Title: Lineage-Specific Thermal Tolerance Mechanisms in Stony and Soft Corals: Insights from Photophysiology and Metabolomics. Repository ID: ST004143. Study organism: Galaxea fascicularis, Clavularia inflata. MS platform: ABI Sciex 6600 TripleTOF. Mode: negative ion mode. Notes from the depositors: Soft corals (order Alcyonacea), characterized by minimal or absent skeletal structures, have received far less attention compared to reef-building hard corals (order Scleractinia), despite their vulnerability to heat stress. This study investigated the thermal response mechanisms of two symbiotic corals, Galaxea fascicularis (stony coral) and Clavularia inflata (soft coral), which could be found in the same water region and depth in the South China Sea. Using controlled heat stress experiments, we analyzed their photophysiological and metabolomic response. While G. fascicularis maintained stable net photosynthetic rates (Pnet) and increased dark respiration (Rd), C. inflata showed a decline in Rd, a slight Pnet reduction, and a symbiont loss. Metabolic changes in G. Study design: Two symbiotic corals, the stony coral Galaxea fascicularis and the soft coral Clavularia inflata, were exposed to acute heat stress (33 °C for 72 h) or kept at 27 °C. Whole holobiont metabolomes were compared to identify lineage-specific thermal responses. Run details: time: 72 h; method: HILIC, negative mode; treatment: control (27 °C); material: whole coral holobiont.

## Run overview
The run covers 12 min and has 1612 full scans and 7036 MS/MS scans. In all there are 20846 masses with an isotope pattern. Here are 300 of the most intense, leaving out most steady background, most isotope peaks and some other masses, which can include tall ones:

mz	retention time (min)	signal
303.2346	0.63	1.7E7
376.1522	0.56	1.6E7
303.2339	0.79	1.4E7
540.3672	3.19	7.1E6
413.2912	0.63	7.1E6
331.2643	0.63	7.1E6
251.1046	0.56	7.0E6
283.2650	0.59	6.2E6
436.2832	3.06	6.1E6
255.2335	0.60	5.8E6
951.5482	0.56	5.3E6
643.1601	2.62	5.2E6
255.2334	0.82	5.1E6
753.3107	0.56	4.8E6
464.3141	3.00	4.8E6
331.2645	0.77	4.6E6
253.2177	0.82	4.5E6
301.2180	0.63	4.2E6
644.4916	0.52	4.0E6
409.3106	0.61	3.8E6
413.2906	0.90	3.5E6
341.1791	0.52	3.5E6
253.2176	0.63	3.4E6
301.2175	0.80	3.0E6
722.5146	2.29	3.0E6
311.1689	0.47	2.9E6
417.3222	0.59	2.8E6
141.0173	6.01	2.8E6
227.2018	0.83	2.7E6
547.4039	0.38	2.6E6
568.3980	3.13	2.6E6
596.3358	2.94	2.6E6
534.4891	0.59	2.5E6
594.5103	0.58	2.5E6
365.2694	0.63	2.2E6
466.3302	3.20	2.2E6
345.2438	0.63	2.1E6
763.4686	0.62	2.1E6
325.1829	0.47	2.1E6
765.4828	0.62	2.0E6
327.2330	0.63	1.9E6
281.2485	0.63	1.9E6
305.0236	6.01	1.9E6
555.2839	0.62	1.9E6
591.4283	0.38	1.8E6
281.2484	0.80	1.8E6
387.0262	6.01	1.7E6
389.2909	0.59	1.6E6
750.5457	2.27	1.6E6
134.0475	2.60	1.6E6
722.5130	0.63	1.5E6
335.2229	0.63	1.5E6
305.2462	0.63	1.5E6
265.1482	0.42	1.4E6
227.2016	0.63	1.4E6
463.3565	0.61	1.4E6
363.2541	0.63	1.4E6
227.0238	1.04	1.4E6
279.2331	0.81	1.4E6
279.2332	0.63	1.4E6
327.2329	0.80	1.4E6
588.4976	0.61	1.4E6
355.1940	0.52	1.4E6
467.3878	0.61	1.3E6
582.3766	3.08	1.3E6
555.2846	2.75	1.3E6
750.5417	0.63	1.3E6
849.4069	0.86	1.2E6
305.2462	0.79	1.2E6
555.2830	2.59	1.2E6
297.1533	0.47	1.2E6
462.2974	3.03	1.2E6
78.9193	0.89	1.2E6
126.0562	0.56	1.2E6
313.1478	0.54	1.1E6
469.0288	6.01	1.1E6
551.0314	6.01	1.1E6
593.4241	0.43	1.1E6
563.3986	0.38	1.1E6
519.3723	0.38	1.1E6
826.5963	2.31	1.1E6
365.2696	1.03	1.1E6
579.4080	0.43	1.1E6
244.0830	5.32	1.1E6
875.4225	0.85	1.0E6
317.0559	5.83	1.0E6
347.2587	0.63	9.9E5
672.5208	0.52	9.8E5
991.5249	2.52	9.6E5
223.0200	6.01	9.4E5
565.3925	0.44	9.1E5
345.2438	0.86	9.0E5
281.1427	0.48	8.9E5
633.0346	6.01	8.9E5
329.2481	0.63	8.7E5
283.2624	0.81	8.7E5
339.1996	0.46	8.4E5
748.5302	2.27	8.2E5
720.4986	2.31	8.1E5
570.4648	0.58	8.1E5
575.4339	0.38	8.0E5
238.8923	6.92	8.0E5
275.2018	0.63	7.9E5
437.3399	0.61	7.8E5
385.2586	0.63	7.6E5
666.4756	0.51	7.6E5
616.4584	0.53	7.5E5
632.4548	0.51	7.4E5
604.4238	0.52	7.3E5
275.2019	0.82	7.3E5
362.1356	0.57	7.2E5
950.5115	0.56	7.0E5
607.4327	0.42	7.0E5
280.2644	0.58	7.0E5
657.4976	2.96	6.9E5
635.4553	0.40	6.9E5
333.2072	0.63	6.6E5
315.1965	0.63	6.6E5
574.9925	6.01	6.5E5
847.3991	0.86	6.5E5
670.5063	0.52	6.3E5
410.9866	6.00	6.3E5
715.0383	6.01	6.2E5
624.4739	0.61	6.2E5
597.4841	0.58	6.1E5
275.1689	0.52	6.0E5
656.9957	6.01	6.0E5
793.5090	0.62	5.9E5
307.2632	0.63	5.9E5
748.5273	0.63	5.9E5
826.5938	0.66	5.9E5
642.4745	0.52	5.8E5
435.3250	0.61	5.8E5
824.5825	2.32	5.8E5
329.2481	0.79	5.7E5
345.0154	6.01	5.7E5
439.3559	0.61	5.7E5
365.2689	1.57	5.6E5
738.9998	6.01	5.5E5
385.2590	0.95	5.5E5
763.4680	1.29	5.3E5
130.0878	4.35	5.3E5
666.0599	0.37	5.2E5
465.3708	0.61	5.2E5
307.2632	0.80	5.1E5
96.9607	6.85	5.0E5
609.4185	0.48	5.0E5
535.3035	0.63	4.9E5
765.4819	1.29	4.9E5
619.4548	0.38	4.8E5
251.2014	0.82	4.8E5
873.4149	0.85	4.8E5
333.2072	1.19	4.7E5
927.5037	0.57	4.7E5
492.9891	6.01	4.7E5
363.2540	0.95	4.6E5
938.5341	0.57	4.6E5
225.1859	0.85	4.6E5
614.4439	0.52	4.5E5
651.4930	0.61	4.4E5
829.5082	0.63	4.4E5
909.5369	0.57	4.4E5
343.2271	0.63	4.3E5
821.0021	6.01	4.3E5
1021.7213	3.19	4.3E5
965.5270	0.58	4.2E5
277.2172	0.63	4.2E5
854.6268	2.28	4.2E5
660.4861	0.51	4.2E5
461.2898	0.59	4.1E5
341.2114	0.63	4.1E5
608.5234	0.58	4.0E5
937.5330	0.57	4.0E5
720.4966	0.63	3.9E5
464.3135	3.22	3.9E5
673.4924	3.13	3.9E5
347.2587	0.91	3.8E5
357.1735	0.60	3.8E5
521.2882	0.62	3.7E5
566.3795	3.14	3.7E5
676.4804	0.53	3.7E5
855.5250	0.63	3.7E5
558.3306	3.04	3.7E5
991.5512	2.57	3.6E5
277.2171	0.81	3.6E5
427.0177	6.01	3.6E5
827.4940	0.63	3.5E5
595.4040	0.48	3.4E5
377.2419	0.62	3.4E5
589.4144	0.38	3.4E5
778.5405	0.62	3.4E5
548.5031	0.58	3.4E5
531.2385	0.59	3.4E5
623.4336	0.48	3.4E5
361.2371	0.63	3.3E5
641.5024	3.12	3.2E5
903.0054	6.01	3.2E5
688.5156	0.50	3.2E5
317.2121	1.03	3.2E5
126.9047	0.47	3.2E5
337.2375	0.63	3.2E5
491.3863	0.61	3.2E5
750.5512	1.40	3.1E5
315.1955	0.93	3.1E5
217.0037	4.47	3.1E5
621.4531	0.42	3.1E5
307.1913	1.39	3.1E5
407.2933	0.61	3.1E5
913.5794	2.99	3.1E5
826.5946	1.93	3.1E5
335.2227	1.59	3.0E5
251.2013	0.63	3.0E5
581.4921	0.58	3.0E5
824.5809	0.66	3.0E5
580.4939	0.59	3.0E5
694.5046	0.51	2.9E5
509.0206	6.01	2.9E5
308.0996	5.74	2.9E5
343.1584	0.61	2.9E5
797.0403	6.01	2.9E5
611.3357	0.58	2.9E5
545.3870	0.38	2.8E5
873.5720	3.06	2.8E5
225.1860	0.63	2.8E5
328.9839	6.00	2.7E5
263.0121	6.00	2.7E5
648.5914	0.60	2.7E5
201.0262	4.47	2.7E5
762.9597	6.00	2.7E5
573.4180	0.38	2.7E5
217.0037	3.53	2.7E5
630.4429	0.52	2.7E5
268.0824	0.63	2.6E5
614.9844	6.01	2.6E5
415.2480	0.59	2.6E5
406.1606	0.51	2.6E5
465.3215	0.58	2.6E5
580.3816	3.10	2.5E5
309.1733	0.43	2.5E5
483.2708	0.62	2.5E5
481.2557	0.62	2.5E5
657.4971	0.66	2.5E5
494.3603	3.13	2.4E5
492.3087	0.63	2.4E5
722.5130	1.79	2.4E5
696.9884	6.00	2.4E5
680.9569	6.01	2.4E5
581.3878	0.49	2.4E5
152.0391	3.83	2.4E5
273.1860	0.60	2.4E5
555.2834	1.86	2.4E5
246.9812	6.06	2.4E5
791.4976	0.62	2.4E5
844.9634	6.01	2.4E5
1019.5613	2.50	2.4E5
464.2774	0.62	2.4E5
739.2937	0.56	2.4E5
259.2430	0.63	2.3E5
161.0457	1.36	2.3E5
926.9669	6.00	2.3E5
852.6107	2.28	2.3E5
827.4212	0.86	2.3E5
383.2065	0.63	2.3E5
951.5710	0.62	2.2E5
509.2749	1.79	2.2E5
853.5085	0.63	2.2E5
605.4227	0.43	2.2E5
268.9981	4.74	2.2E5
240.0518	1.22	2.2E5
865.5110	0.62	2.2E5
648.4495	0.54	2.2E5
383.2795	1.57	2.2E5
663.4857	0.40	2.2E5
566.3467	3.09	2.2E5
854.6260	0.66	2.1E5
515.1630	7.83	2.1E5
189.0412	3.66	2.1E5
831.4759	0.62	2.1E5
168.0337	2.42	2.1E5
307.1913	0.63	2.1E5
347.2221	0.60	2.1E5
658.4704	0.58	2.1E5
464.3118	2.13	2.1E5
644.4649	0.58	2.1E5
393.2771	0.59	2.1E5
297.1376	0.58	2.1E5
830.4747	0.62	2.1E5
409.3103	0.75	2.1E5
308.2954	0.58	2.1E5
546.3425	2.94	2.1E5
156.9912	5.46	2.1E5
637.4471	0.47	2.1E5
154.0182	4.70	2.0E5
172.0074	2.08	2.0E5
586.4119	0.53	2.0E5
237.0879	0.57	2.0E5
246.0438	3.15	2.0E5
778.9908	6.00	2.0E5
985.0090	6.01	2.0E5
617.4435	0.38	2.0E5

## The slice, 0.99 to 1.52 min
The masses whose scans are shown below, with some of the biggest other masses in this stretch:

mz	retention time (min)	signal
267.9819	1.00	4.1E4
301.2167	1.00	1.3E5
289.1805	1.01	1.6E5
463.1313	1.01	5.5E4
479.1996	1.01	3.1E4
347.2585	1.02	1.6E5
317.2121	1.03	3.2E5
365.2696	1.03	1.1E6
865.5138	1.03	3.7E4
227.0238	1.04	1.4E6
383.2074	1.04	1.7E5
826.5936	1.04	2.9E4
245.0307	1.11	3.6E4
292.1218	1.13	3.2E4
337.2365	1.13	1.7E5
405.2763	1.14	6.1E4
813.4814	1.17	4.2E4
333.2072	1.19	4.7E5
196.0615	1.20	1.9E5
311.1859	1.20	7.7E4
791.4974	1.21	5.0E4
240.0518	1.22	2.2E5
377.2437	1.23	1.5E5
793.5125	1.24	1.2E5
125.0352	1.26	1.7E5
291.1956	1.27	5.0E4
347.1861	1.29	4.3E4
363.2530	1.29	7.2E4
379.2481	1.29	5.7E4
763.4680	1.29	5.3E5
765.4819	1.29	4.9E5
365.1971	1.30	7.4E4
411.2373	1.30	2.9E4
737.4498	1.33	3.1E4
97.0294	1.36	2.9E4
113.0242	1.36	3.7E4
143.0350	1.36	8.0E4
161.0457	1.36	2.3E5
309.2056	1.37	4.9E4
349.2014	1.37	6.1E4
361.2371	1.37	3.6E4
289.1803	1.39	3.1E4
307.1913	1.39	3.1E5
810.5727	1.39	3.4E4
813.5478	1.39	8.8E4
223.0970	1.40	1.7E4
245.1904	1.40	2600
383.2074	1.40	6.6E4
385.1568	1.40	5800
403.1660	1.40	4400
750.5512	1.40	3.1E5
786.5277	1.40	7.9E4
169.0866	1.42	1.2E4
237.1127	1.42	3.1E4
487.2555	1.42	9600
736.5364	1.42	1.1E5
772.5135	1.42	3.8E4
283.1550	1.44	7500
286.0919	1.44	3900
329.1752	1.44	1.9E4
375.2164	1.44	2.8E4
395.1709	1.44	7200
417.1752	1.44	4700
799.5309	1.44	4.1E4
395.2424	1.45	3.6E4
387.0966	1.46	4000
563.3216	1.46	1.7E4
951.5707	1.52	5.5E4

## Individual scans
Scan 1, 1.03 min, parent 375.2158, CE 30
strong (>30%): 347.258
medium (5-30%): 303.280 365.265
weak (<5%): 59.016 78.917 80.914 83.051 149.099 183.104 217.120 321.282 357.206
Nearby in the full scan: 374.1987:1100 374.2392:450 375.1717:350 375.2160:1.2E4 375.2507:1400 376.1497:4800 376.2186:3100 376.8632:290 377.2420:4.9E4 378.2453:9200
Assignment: Tentative composition C22H31O5-. A better scan would help confirm this. Some main peaks are unassigned, so the spectrum may be mixed.

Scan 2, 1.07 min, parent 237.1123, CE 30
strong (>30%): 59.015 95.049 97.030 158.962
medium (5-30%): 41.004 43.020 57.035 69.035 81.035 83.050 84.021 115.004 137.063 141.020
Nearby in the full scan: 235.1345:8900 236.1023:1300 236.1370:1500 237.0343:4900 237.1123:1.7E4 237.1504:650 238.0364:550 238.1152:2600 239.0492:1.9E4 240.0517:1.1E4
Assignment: Composition C13H17O4-; not identified further. Estimated probability 0.99.
Annotated peaks:
  41.004 = C2HO- (loss of C11H16O3)
  57.035 = C3H5O- (loss of C10H12O3)
  59.015 = C2H3O2- (loss of C11H14O2)
  69.035 = C4H5O- (loss of C9H12O3)
  81.035 = C5H5O- (loss of C8H12O3)
  83.050 = C5H7O- (loss of C8H10O3)
  97.030 = C5H5O2- (loss of C8H12O2)
  115.004 = C4H3O4- (loss of C9H14)
  141.020 = C6H5O4- (loss of C7H12)

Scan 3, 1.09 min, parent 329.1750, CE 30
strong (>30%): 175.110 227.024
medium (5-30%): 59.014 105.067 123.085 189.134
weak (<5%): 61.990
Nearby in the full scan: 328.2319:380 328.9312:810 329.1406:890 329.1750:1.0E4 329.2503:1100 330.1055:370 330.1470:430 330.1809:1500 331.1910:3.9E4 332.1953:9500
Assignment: Tentative composition C20H25O4-. Another ion of the same compound would help confirm this.

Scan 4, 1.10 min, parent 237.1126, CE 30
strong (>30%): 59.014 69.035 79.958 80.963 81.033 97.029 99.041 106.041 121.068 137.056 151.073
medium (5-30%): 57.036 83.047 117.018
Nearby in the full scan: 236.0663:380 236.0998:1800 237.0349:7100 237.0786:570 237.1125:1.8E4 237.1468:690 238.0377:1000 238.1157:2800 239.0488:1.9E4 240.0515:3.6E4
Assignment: Tentative composition C13H17O4-. Some main peaks are unassigned, so the spectrum may be mixed.

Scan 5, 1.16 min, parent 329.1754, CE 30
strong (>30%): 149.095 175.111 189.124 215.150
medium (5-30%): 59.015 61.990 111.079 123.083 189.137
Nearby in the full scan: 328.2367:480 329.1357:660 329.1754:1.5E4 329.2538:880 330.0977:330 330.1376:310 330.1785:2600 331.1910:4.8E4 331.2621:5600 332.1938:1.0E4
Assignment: Tentative composition C20H25O4-. Another ion of the same compound would help confirm this.

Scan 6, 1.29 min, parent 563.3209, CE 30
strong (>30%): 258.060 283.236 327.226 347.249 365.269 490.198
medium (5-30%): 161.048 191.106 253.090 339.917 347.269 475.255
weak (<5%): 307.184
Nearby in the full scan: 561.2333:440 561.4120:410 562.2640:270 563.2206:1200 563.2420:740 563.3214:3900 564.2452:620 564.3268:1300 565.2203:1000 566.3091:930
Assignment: Tentative composition C31H47O9-. A better scan would help confirm this. Some main peaks are unassigned, so the spectrum may be mixed.

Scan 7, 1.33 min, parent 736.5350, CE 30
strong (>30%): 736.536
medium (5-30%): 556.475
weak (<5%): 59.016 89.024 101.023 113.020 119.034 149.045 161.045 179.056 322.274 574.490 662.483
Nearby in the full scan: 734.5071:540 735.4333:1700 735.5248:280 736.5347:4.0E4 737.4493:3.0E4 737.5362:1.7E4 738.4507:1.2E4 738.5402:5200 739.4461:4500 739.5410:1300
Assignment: Tentative composition C42H74NO9-. Estimated probability 0.84. Likely class: Sphingolipids.
Annotated peaks:
  89.024 = C3H5O3-
  149.045 = C5H9O5-
  161.045 = C6H9O5-
  179.056 = C6H11O6-
  322.274 = C20H36NO2-
  556.475 = C36H62NO3- (loss of C6H12O6)
  736.536 = C42H74NO9- (precursor)

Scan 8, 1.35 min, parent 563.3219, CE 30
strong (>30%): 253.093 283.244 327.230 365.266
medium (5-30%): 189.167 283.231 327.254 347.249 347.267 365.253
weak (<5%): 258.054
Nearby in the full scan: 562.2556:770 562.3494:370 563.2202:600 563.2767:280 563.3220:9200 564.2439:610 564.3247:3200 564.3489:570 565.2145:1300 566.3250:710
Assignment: Tentative composition C31H47O9-. A better scan would help confirm this.

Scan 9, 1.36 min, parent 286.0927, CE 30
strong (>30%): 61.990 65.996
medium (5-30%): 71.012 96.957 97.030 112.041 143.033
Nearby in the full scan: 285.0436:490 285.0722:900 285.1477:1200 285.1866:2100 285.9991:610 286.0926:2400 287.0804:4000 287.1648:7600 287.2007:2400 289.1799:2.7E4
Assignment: Low-mass fragments fit 112.041 C5H6NO2-, 97.030 C5H5O2-.

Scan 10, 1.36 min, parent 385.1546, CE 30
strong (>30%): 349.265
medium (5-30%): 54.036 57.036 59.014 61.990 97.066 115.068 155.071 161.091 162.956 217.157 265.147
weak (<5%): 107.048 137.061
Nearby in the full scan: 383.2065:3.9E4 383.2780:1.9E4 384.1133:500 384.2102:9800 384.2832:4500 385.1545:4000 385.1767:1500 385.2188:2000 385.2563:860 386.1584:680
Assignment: Low-mass fragments fit 97.066 C6H9O-, 59.014 C2H3O2-. The spectrum may be mixed.

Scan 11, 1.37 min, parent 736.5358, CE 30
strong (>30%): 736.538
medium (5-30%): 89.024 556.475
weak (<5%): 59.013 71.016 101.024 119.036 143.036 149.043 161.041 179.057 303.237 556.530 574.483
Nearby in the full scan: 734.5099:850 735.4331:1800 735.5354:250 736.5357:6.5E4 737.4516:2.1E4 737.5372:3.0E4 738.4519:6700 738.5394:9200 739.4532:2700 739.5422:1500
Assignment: Likely the lipid HexCer 36:4;O3 (C42H75NO9, [M-H]-). Estimated probability 0.80.
Annotated peaks:
  59.013 = C2H3O2-
  89.024 = C3H5O3-
  179.057 = C6H11O6-
  556.475 = C36H62NO3- (loss of C6H12O6)
  574.483 = C36H64NO4- (loss of C6H10O5)
  736.538 = C42H74NO9- (precursor)

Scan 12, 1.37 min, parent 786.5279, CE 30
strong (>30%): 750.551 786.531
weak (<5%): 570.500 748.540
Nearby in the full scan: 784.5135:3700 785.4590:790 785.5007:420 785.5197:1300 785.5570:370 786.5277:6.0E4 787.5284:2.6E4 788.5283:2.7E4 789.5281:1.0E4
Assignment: Tentative composition C43H77ClNO9-. Estimated probability 0.68.
Annotated peaks:
  750.551 = C43H76NO9- (loss of HCl)
  786.531 = C43H77ClNO9- (precursor)

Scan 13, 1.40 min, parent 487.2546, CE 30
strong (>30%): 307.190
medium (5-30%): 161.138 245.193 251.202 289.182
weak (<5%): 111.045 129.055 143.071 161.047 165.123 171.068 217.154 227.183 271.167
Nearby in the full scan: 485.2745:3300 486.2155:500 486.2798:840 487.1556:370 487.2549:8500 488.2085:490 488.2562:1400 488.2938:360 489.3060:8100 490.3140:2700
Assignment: Composition C24H39O10-; not identified further. Estimated probability 0.93.
Annotated peaks:
  111.045 = C6H7O2-
  129.055 = C6H9O3-
  143.071 = C7H11O3-
  251.202 = C16H27O2-
  289.182 = C18H25O3- (loss of C6H14O7)
  307.190 = C18H27O4- (loss of C6H12O6)
Possible structures for C23H38O8 [M+HCOO]- (probability):
  CCCCCC(O)C=CC1C(O)CC(O)C1CC=CCC(=O)OC(CO)COC(C)=O, p=5%
  CCCCCC(O)C=CC1C(O)CC(O)C1CC=CCC(=O)OCC(O)COC(C)=O, p=4%
  CCCCCC(O)C=CC1C(O)CC(O)C1CC=CCC(=O)OCC(CO)OC(C)=O, p=4%
  not listed, p=87%

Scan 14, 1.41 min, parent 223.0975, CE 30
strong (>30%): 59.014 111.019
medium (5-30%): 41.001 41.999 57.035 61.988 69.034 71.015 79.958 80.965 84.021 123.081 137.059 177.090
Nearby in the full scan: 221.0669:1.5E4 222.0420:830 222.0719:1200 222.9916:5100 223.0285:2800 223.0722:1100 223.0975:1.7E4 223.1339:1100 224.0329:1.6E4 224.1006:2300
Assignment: Composition C12H15O4-; not identified further.

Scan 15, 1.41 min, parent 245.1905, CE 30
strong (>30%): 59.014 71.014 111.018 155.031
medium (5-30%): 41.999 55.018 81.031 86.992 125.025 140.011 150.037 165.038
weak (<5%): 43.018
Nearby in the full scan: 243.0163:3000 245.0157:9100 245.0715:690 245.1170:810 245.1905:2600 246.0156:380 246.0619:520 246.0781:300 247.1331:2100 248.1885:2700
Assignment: Tentative composition C17H25O-. Another ion of the same compound would help confirm this. Some main peaks are unassigned, so the spectrum may be mixed. The spectrum may be mixed.

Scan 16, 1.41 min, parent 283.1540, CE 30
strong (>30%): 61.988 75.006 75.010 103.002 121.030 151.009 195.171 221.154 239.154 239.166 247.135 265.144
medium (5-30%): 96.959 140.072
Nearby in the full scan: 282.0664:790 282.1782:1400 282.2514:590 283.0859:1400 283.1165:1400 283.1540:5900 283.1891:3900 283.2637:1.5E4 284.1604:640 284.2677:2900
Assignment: Tentative composition C15H23O5-. A better scan would help confirm this. The spectrum may be mixed.

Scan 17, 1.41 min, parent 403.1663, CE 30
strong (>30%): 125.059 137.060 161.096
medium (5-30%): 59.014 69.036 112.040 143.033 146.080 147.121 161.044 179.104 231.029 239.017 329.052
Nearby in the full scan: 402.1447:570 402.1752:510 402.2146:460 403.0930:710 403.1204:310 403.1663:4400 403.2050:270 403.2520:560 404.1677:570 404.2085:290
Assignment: Low-mass fragments fit 112.040 C5H6NO2-, 59.014 C2H3O2-.

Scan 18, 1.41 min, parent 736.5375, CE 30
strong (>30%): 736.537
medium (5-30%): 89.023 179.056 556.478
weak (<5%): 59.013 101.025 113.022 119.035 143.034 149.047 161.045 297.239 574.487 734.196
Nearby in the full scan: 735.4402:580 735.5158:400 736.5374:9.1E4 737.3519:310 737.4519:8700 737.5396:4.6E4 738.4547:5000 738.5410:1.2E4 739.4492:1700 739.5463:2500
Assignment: Tentative composition C42H74NO9-.

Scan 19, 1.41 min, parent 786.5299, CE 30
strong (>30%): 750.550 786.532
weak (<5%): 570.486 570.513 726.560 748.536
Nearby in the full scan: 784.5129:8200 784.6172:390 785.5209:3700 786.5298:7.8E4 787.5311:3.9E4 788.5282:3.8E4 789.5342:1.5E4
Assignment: Tentative composition C43H77ClNO9-. Estimated probability 0.68.
Annotated peaks:
  750.550 = C43H76NO9- (loss of HCl)
  786.532 = C43H77ClNO9- (precursor)

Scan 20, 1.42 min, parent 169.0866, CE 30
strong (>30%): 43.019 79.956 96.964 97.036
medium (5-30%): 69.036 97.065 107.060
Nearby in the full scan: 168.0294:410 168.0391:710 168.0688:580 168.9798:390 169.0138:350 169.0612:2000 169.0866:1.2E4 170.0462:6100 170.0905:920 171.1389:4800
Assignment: Tentative composition C9H13O3-. A better scan would help confirm this. Some main peaks are unassigned, so the spectrum may be mixed.

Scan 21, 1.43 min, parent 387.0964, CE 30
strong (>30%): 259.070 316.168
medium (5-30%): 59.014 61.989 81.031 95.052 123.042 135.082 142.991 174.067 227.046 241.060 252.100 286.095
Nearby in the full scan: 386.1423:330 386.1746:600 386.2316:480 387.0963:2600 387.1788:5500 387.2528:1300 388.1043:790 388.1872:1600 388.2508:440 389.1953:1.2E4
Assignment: Low-mass fragments fit 135.082 C9H11O-, 59.014 C2H3O2-. The spectrum may be mixed.

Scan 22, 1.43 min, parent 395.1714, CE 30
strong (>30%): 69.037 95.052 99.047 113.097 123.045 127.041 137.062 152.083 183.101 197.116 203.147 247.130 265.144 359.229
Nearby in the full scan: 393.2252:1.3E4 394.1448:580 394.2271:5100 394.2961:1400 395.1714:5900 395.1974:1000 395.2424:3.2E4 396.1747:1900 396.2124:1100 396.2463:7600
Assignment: Tentative composition C20H27O8-. A better scan would help confirm this. The spectrum may be mixed.

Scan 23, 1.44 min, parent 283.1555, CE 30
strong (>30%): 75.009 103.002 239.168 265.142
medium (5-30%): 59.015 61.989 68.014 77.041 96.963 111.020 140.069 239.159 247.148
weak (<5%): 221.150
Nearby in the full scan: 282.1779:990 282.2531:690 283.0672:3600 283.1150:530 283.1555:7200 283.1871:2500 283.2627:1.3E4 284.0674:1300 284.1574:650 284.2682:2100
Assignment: Tentative composition C15H23O5-. A better scan would help confirm this. The spectrum may be mixed.

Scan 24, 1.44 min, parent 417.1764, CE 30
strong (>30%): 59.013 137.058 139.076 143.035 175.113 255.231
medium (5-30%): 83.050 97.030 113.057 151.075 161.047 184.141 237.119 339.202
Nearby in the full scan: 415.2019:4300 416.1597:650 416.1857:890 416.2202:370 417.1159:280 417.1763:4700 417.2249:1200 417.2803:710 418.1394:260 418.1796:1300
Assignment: Tentative composition C19H29O10-.

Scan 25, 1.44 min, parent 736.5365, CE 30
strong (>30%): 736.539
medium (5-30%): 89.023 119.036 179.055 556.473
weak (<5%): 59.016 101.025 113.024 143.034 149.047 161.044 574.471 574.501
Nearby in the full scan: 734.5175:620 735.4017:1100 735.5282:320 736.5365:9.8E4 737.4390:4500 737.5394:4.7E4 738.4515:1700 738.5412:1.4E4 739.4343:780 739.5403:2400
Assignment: Tentative composition C42H74NO9-. Estimated probability 0.84. Likely class: Sphingolipids.
Annotated peaks:
  101.025 = C4H5O3-
  119.036 = C4H7O4-
  556.473 = C36H62NO3- (loss of C6H12O6)
  574.471 = C32H64NO7- (loss of C10H10O2)
  574.501 = C40H64NO-
  736.539 = C42H74NO9- (precursor)

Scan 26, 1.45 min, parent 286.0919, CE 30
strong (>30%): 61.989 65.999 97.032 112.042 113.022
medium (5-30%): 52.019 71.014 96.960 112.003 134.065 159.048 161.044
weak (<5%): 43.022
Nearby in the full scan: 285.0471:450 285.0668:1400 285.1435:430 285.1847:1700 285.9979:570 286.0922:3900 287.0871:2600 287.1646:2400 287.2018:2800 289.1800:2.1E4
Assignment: Low-mass fragments fit 112.003 C4H2NO3-, 71.014 C3H3O2-, 52.019 C3H2N-.

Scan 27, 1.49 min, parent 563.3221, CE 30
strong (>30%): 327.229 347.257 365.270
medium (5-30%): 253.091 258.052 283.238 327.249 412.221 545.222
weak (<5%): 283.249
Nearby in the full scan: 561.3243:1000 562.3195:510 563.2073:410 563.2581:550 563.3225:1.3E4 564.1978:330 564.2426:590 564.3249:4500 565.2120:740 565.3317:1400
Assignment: Tentative composition C31H47O9-. Estimated probability 0.75.
Annotated peaks:
  253.091 = C9H17O8-
  258.052 = C14H10O5-•
  347.257 = C22H35O3-
  365.270 = C22H37O4- (loss of C9H10O5)
Possible structures for C30H46O7 [M+HCOO]- (probability):
  Cucurbitacin F, CC(C)(O)C=CC(=O)C(C)(O)C1C(O)CC2(C)C3CC=C4C(CC(O)C(O)C4(C)C)C3(C)C(=O)CC12C, p=14%
  not listed, p=86%

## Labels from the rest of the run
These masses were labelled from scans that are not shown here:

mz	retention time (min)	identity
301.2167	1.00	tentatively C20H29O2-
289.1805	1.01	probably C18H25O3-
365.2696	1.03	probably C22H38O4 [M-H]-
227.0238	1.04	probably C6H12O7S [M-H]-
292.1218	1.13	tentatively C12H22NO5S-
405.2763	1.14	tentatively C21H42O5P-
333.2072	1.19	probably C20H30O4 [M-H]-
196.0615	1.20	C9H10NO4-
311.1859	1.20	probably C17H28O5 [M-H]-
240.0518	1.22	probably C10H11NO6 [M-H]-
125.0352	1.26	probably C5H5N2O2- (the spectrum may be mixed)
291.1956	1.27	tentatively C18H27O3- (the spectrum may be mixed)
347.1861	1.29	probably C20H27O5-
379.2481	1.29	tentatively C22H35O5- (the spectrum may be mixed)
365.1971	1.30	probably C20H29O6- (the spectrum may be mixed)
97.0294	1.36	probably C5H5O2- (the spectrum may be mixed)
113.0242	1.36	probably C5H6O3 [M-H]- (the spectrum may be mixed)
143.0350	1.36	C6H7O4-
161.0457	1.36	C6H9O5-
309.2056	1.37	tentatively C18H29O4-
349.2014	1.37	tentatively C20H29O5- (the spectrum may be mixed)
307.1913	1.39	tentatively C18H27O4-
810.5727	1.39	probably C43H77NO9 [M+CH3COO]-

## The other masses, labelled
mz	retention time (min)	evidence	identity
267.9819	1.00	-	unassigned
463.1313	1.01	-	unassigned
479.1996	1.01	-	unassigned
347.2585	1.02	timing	probably [M-H-H2O]- of the molecule that gives 365.2696 (C22H38O4)
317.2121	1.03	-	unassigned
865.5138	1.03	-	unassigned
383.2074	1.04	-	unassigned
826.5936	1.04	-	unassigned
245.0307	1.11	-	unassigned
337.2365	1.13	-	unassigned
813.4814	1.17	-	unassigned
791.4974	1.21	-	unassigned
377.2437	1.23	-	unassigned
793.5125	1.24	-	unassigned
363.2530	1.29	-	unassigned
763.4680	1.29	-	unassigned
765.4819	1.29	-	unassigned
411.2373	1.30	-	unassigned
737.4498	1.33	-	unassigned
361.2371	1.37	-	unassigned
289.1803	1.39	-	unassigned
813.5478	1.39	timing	probably [M+NO3]- of the molecule that gives 810.5727 (C43H77NO9)
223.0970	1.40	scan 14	probably C12H15O4-
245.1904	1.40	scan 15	tentatively C17H25O- (the spectrum may be mixed)
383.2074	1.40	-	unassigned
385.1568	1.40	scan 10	unassigned
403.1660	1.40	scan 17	unassigned
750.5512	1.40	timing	probably [M-H]- of the molecule that gives 810.5727 (C43H77NO9)
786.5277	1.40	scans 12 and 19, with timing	probably [M+Cl]- of the molecule that gives 810.5727 (C43H77NO9)
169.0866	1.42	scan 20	tentatively C9H13O3- (the spectrum may be mixed)
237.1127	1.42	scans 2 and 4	C13H17O4-
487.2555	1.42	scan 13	C24H39O10-
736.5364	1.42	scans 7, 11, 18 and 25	likely HexCer 36:4;O3, C42H75NO9 [M-H]-
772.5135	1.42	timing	probably [M+Cl]- of the molecule that gives 736.5364 (likely HexCer 36:4;O3)
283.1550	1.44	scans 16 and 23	tentatively C15H23O5- (the spectrum may be mixed)
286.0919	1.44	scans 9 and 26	unassigned
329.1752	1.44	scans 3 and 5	tentatively C20H25O4-
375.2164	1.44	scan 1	tentatively C22H31O5- (the spectrum may be mixed)
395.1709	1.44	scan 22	tentatively C20H27O8- (the spectrum may be mixed)
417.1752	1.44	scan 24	tentatively C19H29O10-
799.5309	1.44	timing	probably [M+NO3]- of the molecule that gives 736.5364 (likely HexCer 36:4;O3)
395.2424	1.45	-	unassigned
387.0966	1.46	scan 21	unassigned
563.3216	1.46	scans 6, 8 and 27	tentatively C31H47O9- (the spectrum may be mixed)
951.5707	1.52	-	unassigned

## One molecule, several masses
- At 1.03 min, 2 masses probably come from one molecule, C22H38O4: 365.2696 [M-H]- and 347.2585 [M-H-H2O]-.
- At 1.39 min, 4 masses probably come from one molecule, C43H77NO9: 810.5727 [M+CH3COO]-, 750.5512 [M-H]-, 786.5277 [M+Cl]- and 813.5478 [M+NO3]-.
- At 1.42 min, 3 masses probably come from one molecule, likely HexCer 36:4;O3 (C42H75NO9): 736.5364 [M-H]-, 772.5135 [M+Cl]- and 799.5309 [M+NO3]-.